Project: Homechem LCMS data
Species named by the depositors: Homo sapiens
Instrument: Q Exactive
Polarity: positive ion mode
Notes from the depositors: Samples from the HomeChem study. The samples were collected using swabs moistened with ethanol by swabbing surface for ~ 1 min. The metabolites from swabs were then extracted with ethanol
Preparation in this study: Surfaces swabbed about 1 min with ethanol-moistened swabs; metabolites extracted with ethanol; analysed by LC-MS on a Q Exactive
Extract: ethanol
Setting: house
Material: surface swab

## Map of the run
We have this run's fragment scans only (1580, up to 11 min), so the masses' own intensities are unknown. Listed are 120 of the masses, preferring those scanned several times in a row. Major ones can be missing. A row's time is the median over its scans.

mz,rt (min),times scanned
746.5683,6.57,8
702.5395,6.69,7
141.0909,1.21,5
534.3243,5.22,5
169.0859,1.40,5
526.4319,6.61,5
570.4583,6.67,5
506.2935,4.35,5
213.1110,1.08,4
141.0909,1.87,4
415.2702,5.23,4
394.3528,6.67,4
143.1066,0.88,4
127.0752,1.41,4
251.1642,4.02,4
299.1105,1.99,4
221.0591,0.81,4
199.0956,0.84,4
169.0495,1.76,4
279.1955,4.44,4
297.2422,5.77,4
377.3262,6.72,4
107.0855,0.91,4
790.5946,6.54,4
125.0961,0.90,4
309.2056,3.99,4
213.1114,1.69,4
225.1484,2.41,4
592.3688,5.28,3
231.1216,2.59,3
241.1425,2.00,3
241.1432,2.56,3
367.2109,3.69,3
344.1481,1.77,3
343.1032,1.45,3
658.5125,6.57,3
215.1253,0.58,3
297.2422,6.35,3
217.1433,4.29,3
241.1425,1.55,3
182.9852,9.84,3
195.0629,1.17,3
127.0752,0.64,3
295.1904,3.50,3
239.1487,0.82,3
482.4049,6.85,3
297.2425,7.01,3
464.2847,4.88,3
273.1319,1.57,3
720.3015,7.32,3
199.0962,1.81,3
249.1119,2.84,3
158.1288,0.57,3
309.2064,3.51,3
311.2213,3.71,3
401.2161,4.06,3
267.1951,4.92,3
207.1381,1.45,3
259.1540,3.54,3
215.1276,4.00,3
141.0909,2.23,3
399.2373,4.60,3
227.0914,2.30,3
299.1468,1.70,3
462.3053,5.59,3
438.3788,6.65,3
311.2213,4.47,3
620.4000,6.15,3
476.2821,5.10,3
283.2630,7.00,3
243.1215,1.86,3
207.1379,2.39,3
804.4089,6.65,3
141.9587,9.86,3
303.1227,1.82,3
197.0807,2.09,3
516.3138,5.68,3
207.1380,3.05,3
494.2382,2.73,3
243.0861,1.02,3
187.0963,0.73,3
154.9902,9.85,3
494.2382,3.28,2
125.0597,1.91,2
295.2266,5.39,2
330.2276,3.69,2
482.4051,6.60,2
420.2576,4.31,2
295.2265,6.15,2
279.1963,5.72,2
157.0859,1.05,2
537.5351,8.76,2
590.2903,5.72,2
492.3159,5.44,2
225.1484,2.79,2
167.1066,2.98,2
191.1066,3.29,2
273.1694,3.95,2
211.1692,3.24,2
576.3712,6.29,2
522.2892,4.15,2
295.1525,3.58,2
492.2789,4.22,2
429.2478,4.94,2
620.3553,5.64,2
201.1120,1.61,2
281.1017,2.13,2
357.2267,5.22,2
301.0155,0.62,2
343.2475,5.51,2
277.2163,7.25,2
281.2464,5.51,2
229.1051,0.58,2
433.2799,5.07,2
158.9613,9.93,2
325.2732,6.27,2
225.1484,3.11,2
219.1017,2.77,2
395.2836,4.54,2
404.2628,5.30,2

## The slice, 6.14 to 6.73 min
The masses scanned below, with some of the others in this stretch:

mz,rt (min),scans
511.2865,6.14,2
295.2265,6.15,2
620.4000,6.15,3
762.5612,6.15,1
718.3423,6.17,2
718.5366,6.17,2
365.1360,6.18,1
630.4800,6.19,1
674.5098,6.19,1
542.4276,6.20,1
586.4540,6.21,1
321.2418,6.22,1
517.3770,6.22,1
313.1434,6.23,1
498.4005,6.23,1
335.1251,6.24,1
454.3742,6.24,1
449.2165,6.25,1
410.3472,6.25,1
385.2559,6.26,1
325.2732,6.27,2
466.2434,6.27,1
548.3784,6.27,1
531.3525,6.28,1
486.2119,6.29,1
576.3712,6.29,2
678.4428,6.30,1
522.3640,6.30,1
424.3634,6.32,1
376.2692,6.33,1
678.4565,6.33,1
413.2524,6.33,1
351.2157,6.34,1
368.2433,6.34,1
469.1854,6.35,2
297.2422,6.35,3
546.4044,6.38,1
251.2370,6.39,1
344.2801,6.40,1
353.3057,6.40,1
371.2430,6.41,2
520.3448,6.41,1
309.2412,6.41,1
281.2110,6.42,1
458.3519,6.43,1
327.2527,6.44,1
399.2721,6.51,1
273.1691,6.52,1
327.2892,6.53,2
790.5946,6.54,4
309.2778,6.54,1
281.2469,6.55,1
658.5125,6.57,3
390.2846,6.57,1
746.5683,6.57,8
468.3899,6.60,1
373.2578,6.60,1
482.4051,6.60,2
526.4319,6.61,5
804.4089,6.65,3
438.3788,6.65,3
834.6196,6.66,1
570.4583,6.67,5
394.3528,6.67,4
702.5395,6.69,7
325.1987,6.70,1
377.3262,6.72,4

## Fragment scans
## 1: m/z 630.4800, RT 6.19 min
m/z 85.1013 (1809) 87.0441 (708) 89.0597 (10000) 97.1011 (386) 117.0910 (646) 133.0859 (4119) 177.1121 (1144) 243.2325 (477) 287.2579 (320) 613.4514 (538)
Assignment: [M+NH4]+ of C31H64O11; a weak lead is CCCCCCCCCCCOCCOCCOCCOCCOCCOCCOCCOCCOCCOCCO or something close to it. (p = 0.58). Likely class: Organooxygen compounds.
Peak assignments: 85.1013: C6H13+; 87.0441: C4H7O2+; 89.0597: C4H9O2+; 117.0910: C6H13O2+; 133.0859: C6H13O3+; 177.1121: C8H17O4+; 243.2325: C15H31O2+; 613.4514: C31H65O11+

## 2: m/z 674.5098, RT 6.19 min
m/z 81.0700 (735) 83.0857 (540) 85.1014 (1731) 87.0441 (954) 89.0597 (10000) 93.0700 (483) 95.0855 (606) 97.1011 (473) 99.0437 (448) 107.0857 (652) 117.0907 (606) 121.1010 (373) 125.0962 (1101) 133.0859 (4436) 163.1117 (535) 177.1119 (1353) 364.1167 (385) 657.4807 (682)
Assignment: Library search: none. Formula: undetermined. Small ions: 163.1117 C11H15O+, 133.0859 C6H13O3+, 117.0907 C6H13O2+, 107.0857 C8H11+, 95.0855 C7H11+, 89.0597 C4H9O2+, 87.0441 C4H7O2+, 85.1014 C6H13+, 83.0857 C6H11+, 81.0700 C6H9+.

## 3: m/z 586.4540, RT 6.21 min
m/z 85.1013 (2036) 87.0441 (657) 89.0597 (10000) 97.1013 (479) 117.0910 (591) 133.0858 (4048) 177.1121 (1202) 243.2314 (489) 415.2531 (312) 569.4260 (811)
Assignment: [M+NH4]+ of C29H60O10; a weak lead is CCCCCCCCCCCOCCOCCOCCOCCOCCOCCOCCOCCOCCO or something close to it. (p = 0.60).
Peak assignments: 85.1013: C6H13+; 87.0441: C4H7O2+; 89.0597: C4H9O2+; 97.1013: C7H13+; 117.0910: C6H13O2+; 133.0858: C6H13O3+; 177.1121: C8H17O4+; 243.2314: C15H31O2+; 569.4260: C29H61O10+

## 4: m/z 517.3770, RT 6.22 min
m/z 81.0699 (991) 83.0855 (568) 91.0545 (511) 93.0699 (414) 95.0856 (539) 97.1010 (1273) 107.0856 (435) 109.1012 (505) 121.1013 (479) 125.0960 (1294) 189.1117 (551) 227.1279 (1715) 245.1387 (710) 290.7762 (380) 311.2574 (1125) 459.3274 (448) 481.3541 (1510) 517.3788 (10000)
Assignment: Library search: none. Formula: undetermined. Small ions: 109.1012 C8H13+, 107.0856 C8H11+, 97.1010 C7H13+, 95.0856 C7H11+, 93.0699 C7H9+, 91.0545 C7H7+, 83.0855 C6H11+, 81.0699 C6H9+.

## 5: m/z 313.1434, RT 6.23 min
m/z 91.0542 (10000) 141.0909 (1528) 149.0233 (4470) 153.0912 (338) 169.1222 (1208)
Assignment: Benzyl butyl phthalate, CCCCOC(=O)c1ccccc1C(=O)OCc1ccccc1 or a close isomer (C19H20O4, [M+H]+). (p = 0.92).
Peak assignments: 91.0542: C7H7+; 141.0909: C8H13O2+; 149.0233: C8H5O3+

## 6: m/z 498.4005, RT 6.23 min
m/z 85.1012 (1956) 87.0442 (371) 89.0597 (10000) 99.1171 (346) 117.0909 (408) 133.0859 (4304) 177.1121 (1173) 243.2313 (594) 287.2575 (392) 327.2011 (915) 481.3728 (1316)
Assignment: [M+NH4]+ of C25H52O8; a weak lead is CCCCCCCCCCCOCCOCCOCCOCCOCCOCCOCCO or something close to it. (p = 0.56).
Peak assignments: 85.1012: C6H13+; 89.0597: C4H9O2+; 117.0909: C6H13O2+; 133.0859: C6H13O3+; 177.1121: C8H17O4+; 243.2313: C15H31O2+; 327.2011: C14H31O8+; 481.3728: C25H53O8+

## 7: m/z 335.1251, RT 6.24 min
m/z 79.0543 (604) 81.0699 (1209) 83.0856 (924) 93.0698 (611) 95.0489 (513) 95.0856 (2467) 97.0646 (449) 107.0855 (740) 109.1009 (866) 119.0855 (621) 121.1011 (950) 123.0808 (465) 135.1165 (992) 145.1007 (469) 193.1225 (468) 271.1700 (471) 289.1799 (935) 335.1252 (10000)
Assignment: Comes out with scan 5, and together they fit one molecule, C19H20O4, as [M+H]+ there and [M+Na]+ here. Likely Benzyl butyl phthalate, CCCCOC(=O)c1ccccc1C(=O)OCc1ccccc1 or a close isomer (C19H20O4, [M+Na]+). This ion alone may not settle the call. (p = 0.87).
Peak assignments: 79.0543: C6H7+; 81.0699: C6H9+; 83.0856: C6H11+; 93.0698: C7H9+; 95.0489: C6H7O+; 95.0856: C7H11+; 97.0646: C6H9O+; 107.0855: C8H11+; 109.1009: C8H13+; 119.0855: C9H11+; 135.1165: C10H15+; 145.1007: C11H13+; 193.1225: C12H17O2+; 335.1252: precursor

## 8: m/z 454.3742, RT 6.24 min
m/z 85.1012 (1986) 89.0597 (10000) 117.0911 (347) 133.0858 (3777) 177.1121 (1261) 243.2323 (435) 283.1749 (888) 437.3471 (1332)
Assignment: [M+NH4]+ of C23H48O7; a weak lead is CCCCCCCCCCCOCCOCCOCCOCCOCCOCCO or something close to it. (p = 0.66).
Peak assignments: 85.1012: C6H13+; 89.0597: C4H9O2+; 133.0858: C6H13O3+; 177.1121: C8H17O4+; 243.2323: C15H31O2+; 283.1749: C12H27O7+; 437.3471: C23H49O7+

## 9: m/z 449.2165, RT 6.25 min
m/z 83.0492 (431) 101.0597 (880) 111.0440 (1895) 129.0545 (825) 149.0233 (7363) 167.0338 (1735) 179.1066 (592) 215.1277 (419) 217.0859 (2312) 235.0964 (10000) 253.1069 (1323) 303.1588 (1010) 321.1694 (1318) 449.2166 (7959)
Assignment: Best ion formula, uncertain: C24H33O8+. (p = 0.83).
Peak assignments: 83.0492: C5H7O+; 101.0597: C5H9O2+; 111.0440: C6H7O2+; 129.0545: C6H9O3+; 149.0233: C8H5O3+; 167.0338: C8H7O4+; 179.1066: C11H15O2+; 215.1277: C11H19O4+; 217.0859: C13H13O3+; 235.0964: C13H15O4+; 253.1069: C13H17O5+; 303.1588: C18H23O4+; 321.1694: C18H25O5+; 449.2166: precursor

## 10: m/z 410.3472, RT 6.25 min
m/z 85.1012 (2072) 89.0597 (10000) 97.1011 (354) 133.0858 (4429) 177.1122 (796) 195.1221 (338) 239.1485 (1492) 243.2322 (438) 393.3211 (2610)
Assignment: [M+NH4]+ of C21H44O6; a weak lead is 2-[2-[2-[2-(2-undecoxyethoxy)ethoxy]ethoxy]ethoxy]ethanol, CCCCCCCCCCCOCCOCCOCCOCCOCCO or something close to it. (p = 0.66).
Peak assignments: 85.1012: C6H13+; 239.1485: C10H23O6+; 393.3211: C21H45O6+

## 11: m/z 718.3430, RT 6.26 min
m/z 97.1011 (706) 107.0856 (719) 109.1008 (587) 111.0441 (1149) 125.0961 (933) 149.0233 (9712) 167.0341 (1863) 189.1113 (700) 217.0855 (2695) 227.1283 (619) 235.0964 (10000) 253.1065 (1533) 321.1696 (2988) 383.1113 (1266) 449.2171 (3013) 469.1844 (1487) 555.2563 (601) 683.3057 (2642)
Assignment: Ion C37H52NO13+, likely [M+NH4]+ of C37H48O13; structure open. (p = 0.81).
Peak assignments: 97.1011: C7H13+; 107.0856: C8H11+; 109.1008: C8H13+; 111.0441: C6H7O2+; 149.0233: C8H5O3+; 167.0341: C8H7O4+; 189.1113: C9H17O4+; 217.0855: C13H13O3+; 227.1283: C12H19O4+; 235.0964: C13H15O4+; 253.1065: C13H17O5+; 321.1696: C18H25O5+; 383.1113: C21H19O7+; 449.2171: C24H33O8+; 469.1844: C26H29O8+; 555.2563: C31H39O9+; 683.3057: C37H47O12+

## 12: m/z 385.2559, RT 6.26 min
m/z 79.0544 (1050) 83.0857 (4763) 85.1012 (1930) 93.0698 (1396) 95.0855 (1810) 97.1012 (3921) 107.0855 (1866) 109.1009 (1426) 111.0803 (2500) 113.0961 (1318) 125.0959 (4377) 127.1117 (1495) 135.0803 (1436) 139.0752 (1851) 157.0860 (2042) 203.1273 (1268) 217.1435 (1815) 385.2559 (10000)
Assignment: Ion C19H38NaO6+, likely [M+Na]+ of C19H38O6; structure open. This ion alone may not settle the call. (p = 0.72).
Peak assignments: 79.0544: C6H7+; 83.0857: C6H11+; 85.1012: C6H13+; 93.0698: C7H9+; 95.0855: C7H11+; 97.1012: C7H13+; 107.0855: C8H11+; 109.1009: C8H13+; 111.0803: C7H11O+; 113.0961: C7H13O+; 127.1117: C8H15O+; 139.0752: C8H11O2+; 157.0860: C8H13O3+; 203.1273: C10H19O4+; 217.1435: C11H21O4+; 385.2559: precursor

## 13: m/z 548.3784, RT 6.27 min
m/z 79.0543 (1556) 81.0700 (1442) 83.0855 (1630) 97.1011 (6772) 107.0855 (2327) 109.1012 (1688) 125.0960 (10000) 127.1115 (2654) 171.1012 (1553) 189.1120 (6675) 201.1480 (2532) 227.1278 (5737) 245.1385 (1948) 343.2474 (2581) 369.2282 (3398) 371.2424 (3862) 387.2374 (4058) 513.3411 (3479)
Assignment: Best ion formula, uncertain: C28H54NO9+.
Peak assignments: 79.0543: C6H7+; 81.0700: C6H9+; 83.0855: C6H11+; 97.1011: C7H13+; 107.0855: C8H11+; 109.1012: C8H13+; 127.1115: C8H15O+; 171.1012: C9H15O3+; 189.1120: C9H17O4+; 201.1480: C11H21O3+; 227.1278: C12H19O4+; 245.1385: C12H21O5+; 343.2474: C19H35O5+; 371.2424: C20H35O6+; 387.2374: C20H35O7+; 513.3411: C28H49O8+

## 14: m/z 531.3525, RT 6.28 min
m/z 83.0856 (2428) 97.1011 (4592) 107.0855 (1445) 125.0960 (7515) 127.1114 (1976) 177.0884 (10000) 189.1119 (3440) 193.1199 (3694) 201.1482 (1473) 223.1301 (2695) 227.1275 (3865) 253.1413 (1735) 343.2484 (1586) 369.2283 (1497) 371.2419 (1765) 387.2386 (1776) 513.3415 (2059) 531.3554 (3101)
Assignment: Composition C28H51O9+; not identified further. This scan alone may not settle the call. (p = 0.97).
Peak assignments: 83.0856: C6H11+; 97.1011: C7H13+; 107.0855: C8H11+; 127.1114: C8H15O+; 189.1119: C9H17O4+; 201.1482: C11H21O3+; 227.1275: C12H19O4+; 343.2484: C19H35O5+; 369.2283: C20H33O6+; 371.2419: C20H35O6+; 387.2386: C20H35O7+; 513.3415: C28H49O8+; 531.3554: precursor

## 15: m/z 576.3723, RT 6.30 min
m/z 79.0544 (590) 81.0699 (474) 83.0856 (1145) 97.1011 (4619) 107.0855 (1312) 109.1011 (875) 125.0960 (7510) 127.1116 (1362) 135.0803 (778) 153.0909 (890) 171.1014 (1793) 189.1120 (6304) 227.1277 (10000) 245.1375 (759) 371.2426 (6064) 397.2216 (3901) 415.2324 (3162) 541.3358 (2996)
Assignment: Best ion formula, uncertain: C29H54NO10+.
Peak assignments: 79.0544: C6H7+; 81.0699: C6H9+; 83.0856: C6H11+; 97.1011: C7H13+; 107.0855: C8H11+; 109.1011: C8H13+; 127.1116: C8H15O+; 153.0909: C9H13O2+; 171.1014: C9H15O3+; 189.1120: C9H17O4+; 227.1277: C12H19O4+; 245.1375: C12H21O5+; 371.2426: C20H35O6+; 415.2324: C21H35O8+; 541.3358: C29H49O9+

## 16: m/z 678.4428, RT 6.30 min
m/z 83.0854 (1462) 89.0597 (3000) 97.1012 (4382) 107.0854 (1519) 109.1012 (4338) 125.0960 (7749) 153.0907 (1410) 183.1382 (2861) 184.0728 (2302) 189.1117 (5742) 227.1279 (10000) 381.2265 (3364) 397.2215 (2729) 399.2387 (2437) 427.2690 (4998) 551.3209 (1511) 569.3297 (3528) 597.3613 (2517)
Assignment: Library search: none. Formula: undetermined. Small ions: 109.1012 C8H13+, 107.0854 C8H11+, 97.1012 C7H13+, 89.0597 C4H9O2+, 83.0854 C6H11+.

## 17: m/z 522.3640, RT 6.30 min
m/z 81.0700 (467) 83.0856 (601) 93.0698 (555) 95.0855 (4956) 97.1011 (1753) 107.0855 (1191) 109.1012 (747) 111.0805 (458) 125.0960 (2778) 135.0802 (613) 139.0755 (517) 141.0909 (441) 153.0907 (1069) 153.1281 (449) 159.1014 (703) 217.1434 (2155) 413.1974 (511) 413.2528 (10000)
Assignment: Best ion formula, uncertain: C26H52NO9+. (p = 0.53).
Peak assignments: 81.0700: C6H9+; 83.0856: C6H11+; 93.0698: C7H9+; 95.0855: C7H11+; 97.1011: C7H13+; 107.0855: C8H11+; 109.1012: C8H13+; 111.0805: C7H11O+; 139.0755: C8H11O2+; 141.0909: C8H13O2+; 153.0907: C9H13O2+; 153.1281: C10H17O+; 159.1014: C8H15O3+; 217.1434: C11H21O4+

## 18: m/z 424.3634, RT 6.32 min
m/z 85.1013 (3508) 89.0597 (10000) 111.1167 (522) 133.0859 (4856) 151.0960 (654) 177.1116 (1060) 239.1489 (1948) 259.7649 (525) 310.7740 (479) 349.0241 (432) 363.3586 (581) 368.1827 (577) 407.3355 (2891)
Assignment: Likely Laureth-5, CCCCCCCCCCCCOCCOCCOCCOCCOCCO or a close isomer (C22H46O6, [M+NH4]+). (p = 0.80).
Peak assignments: 85.1013: C6H13+; 111.1167: C8H15+; 151.0960: C6H15O4+; 239.1489: C10H23O6+; 407.3355: C22H47O6+

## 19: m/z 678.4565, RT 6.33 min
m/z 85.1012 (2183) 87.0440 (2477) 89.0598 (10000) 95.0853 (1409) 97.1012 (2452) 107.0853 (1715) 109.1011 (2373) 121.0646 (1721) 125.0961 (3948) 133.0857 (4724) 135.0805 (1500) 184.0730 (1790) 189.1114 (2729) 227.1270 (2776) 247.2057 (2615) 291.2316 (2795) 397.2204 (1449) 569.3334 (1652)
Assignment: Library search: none. Candidate ion formulas, none certain: C38H64NO9+ 0.70. If C38H64NO9+: assigned product ions: 397.2204 C21H33O7+, 291.2316 C19H31O2+, 247.2057 C17H27O+, 227.1270 C12H19O4+, 189.1114 C9H17O4+, 121.0646 C8H9O+, 109.1011 C8H13+, 107.0853 C8H11+, 97.1012 C7H13+, 95.0853 C7H11+, 87.0440 C4H7O2+, 85.1012 C6H13+.

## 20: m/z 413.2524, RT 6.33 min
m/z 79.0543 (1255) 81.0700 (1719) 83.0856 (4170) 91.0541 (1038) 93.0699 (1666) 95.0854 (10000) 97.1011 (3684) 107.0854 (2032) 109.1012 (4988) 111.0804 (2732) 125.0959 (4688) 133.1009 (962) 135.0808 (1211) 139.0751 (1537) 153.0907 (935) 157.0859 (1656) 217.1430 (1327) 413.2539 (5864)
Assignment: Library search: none. Candidate ion formulas, none certain: C22H37O7+ 0.77. If C22H37O7+: peaks explained: 217.1430 C11H21O4+, 157.0859 C8H13O3+, 153.0907 C9H13O2+, 139.0751 C8H11O2+, 133.1009 C10H13+, 111.0804 C7H11O+, 109.1012 C8H13+, 107.0854 C8H11+, 97.1011 C7H13+, 95.0854 C7H11+, 93.0699 C7H9+, 91.0541 C7H7+, 83.0856 C6H11+, 81.0700 C6H9+, 79.0543 C6H7+.

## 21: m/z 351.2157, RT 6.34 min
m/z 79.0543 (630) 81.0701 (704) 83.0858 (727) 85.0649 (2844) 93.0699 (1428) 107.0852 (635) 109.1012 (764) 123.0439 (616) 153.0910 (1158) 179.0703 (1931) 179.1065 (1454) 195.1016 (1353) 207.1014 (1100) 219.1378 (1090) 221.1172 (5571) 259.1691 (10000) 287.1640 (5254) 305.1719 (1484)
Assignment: Ion C20H31O5+, likely [M+H]+ of C20H30O5; structure open. This scan alone may not settle the call. (p = 0.72).
Peak assignments: 79.0543: C6H7+; 81.0701: C6H9+; 83.0858: C6H11+; 85.0649: C5H9O+; 93.0699: C7H9+; 107.0852: C8H11+; 109.1012: C8H13+; 123.0439: C7H7O2+; 153.0910: C9H13O2+; 179.0703: C10H11O3+; 179.1065: C11H15O2+; 195.1016: C11H15O3+; 207.1014: C12H15O3+; 219.1378: C14H19O2+; 221.1172: C13H17O3+; 259.1691: C17H23O2+; 287.1640: C18H23O3+

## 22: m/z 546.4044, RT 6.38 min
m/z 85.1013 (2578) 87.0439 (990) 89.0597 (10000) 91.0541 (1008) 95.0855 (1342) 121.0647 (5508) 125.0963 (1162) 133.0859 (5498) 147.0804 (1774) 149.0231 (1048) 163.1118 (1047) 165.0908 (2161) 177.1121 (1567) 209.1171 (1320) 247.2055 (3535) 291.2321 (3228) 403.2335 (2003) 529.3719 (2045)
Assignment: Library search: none. Formula: undetermined. Small ions: 163.1118 C11H15O+, 133.0859 C6H13O3+, 121.0647 C8H9O+, 95.0855 C7H11+, 91.0541 C7H7+, 89.0597 C4H9O2+, 87.0439 C4H7O2+, 85.1013 C6H13+.

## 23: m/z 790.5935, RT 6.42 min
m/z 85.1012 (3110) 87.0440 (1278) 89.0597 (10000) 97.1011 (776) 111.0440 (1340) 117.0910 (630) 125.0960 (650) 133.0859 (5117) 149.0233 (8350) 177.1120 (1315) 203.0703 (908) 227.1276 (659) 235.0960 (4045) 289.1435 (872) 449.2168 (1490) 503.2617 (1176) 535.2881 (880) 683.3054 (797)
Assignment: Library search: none. Formula: undetermined. Small ions: 133.0859 C6H13O3+, 117.0910 C6H13O2+, 111.0440 C6H7O2+, 97.1011 C7H13+, 89.0597 C4H9O2+, 87.0440 C4H7O2+, 85.1012 C6H13+.

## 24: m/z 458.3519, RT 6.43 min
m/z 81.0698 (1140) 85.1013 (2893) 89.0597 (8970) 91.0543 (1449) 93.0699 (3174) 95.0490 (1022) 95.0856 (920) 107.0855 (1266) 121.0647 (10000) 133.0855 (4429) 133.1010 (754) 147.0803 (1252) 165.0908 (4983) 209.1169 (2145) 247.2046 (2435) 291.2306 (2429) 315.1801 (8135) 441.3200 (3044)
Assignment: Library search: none. Formula: undetermined. Small ions: 133.1010 C10H13+, 121.0647 C8H9O+, 107.0855 C8H11+, 95.0856 C7H11+, 95.0490 C6H7O+, 93.0699 C7H9+, 91.0543 C7H7+, 89.0597 C4H9O2+, 85.1013 C6H13+, 81.0698 C6H9+.

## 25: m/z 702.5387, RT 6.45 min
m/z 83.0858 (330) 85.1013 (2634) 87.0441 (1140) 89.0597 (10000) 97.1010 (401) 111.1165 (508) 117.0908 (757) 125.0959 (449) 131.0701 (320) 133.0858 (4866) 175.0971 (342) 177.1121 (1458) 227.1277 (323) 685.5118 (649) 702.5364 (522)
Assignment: Ion C35H76NO12+, likely [M+NH4]+ of C35H72O12; structure open. (p = 0.80).
Peak assignments: 85.1013: C6H13+; 87.0441: C4H7O2+; 89.0597: C4H9O2+; 97.1010: C7H13+; 111.1165: C8H15+; 117.0908: C6H13O2+; 133.0858: C6H13O3+; 177.1121: C8H17O4+; 685.5118: C35H73O12+; 702.5364: precursor
Chance of each structure for C35H72O12 [M+NH4]+: CCCCCCCCCCCCCOCCOCCOCCOCCOCCOCCOCCOCCOCCOCCOCCO (0.47); CC(C)CCCCCCCCCCOCCOCCOCCOCCOCCOCCOCCOCCOCCOCCOCCO (0.04); not listed (0.49)

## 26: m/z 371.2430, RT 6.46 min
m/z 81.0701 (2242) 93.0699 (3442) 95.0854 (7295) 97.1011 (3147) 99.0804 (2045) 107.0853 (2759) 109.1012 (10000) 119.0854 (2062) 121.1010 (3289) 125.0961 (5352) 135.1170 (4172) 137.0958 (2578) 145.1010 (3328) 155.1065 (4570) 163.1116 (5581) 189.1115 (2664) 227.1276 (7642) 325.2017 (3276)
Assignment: Ion C20H35O6+, likely [M+H]+ of C20H34O6; structure open. (p = 0.81).
Peak assignments: 81.0701: C6H9+; 93.0699: C7H9+; 95.0854: C7H11+; 97.1011: C7H13+; 99.0804: C6H11O+; 107.0853: C8H11+; 109.1012: C8H13+; 119.0854: C9H11+; 135.1170: C10H15+; 137.0958: C9H13O+; 145.1010: C11H13+; 155.1065: C9H15O2+; 163.1116: C11H15O+; 189.1115: C9H17O4+; 227.1276: C12H19O4+; 325.2017: C18H29O5+

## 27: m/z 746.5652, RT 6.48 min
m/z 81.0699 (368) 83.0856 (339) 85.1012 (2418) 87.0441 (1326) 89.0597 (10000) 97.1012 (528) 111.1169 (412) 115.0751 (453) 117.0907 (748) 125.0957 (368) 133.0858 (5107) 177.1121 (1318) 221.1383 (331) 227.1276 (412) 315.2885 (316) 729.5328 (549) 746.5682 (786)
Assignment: [M+NH4]+ of C37H76O13; a weak lead is CCCCCCCCCCCCCOCCOCCOCCOCCOCCOCCOCCOCCOCCOCCOCCOCCO or something close to it. (p = 0.50).
Peak assignments: 85.1012: C6H13+; 87.0441: C4H7O2+; 89.0597: C4H9O2+; 97.1012: C7H13+; 111.1169: C8H15+; 115.0751: C6H11O2+; 117.0907: C6H13O2+; 133.0858: C6H13O3+; 177.1121: C8H17O4+; 227.1276: C12H19O4+; 729.5328: C37H77O13+; 746.5682: precursor
Chance of each structure for C37H76O13 [M+NH4]+: CCCCCCCCCCCCCOCCOCCOCCOCCOCCOCCOCCOCCOCCOCCOCCOCCO (0.37); CC(C)CCCCCCCCCCOCCOCCOCCOCCOCCOCCOCCOCCOCCOCCOCCOCCO (0.04); not listed (0.59)

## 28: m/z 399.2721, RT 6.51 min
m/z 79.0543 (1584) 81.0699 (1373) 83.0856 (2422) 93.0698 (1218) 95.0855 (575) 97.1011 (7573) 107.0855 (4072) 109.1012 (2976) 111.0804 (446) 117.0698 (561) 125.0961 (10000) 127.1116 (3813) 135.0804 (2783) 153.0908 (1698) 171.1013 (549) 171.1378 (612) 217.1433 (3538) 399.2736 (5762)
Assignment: Best ion formula, uncertain: C22H39O6+. This scan alone may not settle the call. (p = 0.77).
Peak assignments: 79.0543: C6H7+; 81.0699: C6H9+; 83.0856: C6H11+; 93.0698: C7H9+; 95.0855: C7H11+; 97.1011: C7H13+; 107.0855: C8H11+; 109.1012: C8H13+; 111.0804: C7H11O+; 117.0698: C9H9+; 127.1116: C8H15O+; 153.0908: C9H13O2+; 171.1013: C9H15O3+; 171.1378: C10H19O2+; 217.1433: C11H21O4+; 399.2736: precursor

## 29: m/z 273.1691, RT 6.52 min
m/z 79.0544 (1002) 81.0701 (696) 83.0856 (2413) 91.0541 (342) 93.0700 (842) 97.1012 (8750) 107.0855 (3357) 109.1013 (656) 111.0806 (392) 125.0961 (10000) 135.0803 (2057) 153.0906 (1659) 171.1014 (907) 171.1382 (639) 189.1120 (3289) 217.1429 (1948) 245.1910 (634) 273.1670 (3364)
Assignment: Ion C14H25O5+, likely [M+H]+ of C14H24O5; structure open. (p = 0.83).
Peak assignments: 79.0544: C6H7+; 81.0701: C6H9+; 83.0856: C6H11+; 93.0700: C7H9+; 97.1012: C7H13+; 107.0855: C8H11+; 109.1013: C8H13+; 153.0906: C9H13O2+; 171.1014: C9H15O3+; 171.1382: C10H19O2+; 189.1120: C9H17O4+; 217.1429: C11H21O4+; 273.1670: precursor

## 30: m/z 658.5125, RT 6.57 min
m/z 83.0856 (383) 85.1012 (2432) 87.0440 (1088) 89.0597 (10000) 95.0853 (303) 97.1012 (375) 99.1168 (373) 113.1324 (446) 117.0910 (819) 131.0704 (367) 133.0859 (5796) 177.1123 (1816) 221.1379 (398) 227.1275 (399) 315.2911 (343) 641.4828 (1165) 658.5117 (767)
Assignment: [M+NH4]+ of C33H68O11; a weak lead is C13-Alcohol-10-ethoxylate, CCCCCCCCCCCCCOCCOCCOCCOCCOCCOCCOCCOCCOCCOCCO or something close to it. (p = 0.52).
Peak assignments: 85.1012: C6H13+; 87.0440: C4H7O2+; 89.0597: C4H9O2+; 113.1324: C8H17+; 117.0910: C6H13O2+; 133.0859: C6H13O3+; 177.1123: C8H17O4+; 641.4828: C33H69O11+; 658.5117: precursor
Chance of each structure for C33H68O11 [M+NH4]+: C13-Alcohol-10-ethoxylate, CCCCCCCCCCCCCOCCOCCOCCOCCOCCOCCOCCOCCOCCOCCO (0.41); CC(C)CCCCCCCCCCOCCOCCOCCOCCOCCOCCOCCOCCOCCOCCO (0.05); not listed (0.54)

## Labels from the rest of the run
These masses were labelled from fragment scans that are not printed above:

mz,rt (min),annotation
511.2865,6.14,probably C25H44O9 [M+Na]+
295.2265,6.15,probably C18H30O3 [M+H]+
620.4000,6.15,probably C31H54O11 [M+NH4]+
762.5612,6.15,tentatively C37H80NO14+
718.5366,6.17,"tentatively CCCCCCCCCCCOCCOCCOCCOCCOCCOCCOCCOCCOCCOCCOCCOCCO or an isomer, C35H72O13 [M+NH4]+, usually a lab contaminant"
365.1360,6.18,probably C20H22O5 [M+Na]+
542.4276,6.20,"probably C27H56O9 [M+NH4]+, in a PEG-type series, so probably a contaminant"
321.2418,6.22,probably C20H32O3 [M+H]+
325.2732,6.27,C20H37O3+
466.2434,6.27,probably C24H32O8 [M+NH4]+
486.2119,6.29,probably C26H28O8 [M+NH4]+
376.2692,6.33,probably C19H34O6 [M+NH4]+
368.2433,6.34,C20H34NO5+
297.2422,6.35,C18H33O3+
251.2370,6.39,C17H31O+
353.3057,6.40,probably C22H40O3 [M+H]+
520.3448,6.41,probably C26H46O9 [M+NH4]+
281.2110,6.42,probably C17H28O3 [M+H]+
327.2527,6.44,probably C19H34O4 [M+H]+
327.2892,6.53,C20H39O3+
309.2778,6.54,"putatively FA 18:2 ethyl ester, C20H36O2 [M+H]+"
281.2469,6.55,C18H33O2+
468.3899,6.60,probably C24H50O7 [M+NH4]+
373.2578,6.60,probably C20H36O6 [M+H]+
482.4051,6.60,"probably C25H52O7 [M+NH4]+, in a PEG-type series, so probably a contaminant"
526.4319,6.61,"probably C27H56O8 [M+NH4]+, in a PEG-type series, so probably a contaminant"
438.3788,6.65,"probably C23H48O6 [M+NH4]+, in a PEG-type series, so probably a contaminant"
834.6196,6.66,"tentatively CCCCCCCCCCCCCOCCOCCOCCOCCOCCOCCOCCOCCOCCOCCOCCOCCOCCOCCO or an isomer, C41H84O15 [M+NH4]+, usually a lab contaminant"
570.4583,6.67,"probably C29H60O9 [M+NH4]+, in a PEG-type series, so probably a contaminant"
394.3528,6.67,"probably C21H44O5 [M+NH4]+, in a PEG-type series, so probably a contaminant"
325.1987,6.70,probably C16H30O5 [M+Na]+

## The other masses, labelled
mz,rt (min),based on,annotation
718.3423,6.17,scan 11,probably C37H48O13 [M+NH4]+
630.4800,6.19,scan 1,"tentatively CCCCCCCCCCCOCCOCCOCCOCCOCCOCCOCCOCCOCCOCCO or an isomer, C31H64O11 [M+NH4]+, usually a lab contaminant"
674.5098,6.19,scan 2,unlabelled
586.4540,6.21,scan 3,"tentatively CCCCCCCCCCCOCCOCCOCCOCCOCCOCCOCCOCCOCCO or an isomer, C29H60O10 [M+NH4]+, usually a lab contaminant"
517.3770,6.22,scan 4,unlabelled
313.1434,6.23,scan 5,"Benzyl butyl phthalate or an isomer, C19H20O4 [M+H]+, usually a lab contaminant"
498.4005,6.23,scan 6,"tentatively CCCCCCCCCCCOCCOCCOCCOCCOCCOCCOCCO or an isomer, C25H52O8 [M+NH4]+, usually a lab contaminant"
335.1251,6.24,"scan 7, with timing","probably [M+Na]+ of the molecule that gives 313.1434 (Benzyl butyl phthalate or an isomer), usually a lab contaminant"
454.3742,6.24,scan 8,"tentatively CCCCCCCCCCCOCCOCCOCCOCCOCCOCCO or an isomer, C23H48O7 [M+NH4]+, usually a lab contaminant"
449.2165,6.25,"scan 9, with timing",probably [M+H]+ of the molecule that gives 466.2434 (C24H32O8)
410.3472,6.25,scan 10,"tentatively 2-[2-[2-[2-(2-undecoxyethoxy)ethoxy]ethoxy]ethoxy]ethanol or an isomer, C21H44O6 [M+NH4]+, usually a lab contaminant"
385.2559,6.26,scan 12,probably C19H38O6 [M+Na]+
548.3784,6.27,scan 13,tentatively C28H54NO9+
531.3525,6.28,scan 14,probably C28H51O9+
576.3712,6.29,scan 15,tentatively C29H54NO10+
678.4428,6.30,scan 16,unlabelled
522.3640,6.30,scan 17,tentatively C26H52NO9+
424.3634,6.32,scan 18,"likely Laureth-5 or an isomer, C22H46O6 [M+NH4]+, usually a lab contaminant"
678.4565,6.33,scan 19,unlabelled
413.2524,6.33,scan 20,unlabelled
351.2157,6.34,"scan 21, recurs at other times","probably C20H30O5 [M+H]+ (perhaps background, or a peak's tail)"
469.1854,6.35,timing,probably [M+H]+ of the molecule that gives 486.2119 (C26H28O8)
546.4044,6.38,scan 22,unlabelled
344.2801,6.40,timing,probably [M+NH4]+ of the molecule that gives 327.2527 (C19H34O4)
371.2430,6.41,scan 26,probably C20H34O6 [M+H]+
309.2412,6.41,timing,probably [M+H-H2O]+ of the molecule that gives 327.2527 (C19H34O4)
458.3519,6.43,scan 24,unlabelled
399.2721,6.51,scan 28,tentatively C22H39O6+
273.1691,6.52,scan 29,probably C14H24O5 [M+H]+
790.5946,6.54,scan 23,unlabelled
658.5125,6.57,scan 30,"tentatively C13-Alcohol-10-ethoxylate or an isomer, C33H68O11 [M+NH4]+, usually a lab contaminant"
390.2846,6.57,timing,probably [M+NH4]+ of the molecule that gives 373.2578 (C20H36O6)
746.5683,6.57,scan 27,"tentatively CCCCCCCCCCCCCOCCOCCOCCOCCOCCOCCOCCOCCOCCOCCOCCOCCO or an isomer, C37H76O13 [M+NH4]+, usually a lab contaminant"
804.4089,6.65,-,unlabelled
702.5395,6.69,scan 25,probably C35H72O12 [M+NH4]+
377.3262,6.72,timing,"probably [M+H]+ of the molecule that gives 394.3528 (C21H44O5), in a PEG-type series, so probably a contaminant"

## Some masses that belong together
- At 6.23 min, 2 masses probably come from one molecule, Benzyl butyl phthalate or an isomer (C19H20O4), usually a lab contaminant: 313.1434 [M+H]+ and 335.1251 [M+Na]+.
- At 6.27 min, 2 masses probably come from one molecule, C24H32O8: 466.2434 [M+NH4]+ and 449.2165 [M+H]+.
- At 6.29 min, 2 masses probably come from one molecule, C26H28O8: 486.2119 [M+NH4]+ and 469.1854 [M+H]+.
- At 6.44 min, 3 masses probably come from one molecule, C19H34O4: 327.2527 [M+H]+, 344.2801 [M+NH4]+ and 309.2412 [M+H-H2O]+.
- At 6.60 min, 2 masses probably come from one molecule, C20H36O6: 373.2578 [M+H]+ and 390.2846 [M+NH4]+.
- At 6.67 min, 2 masses probably come from one molecule, C21H44O5, in a PEG-type series, so probably a contaminant: 394.3528 [M+NH4]+ and 377.3262 [M+H]+.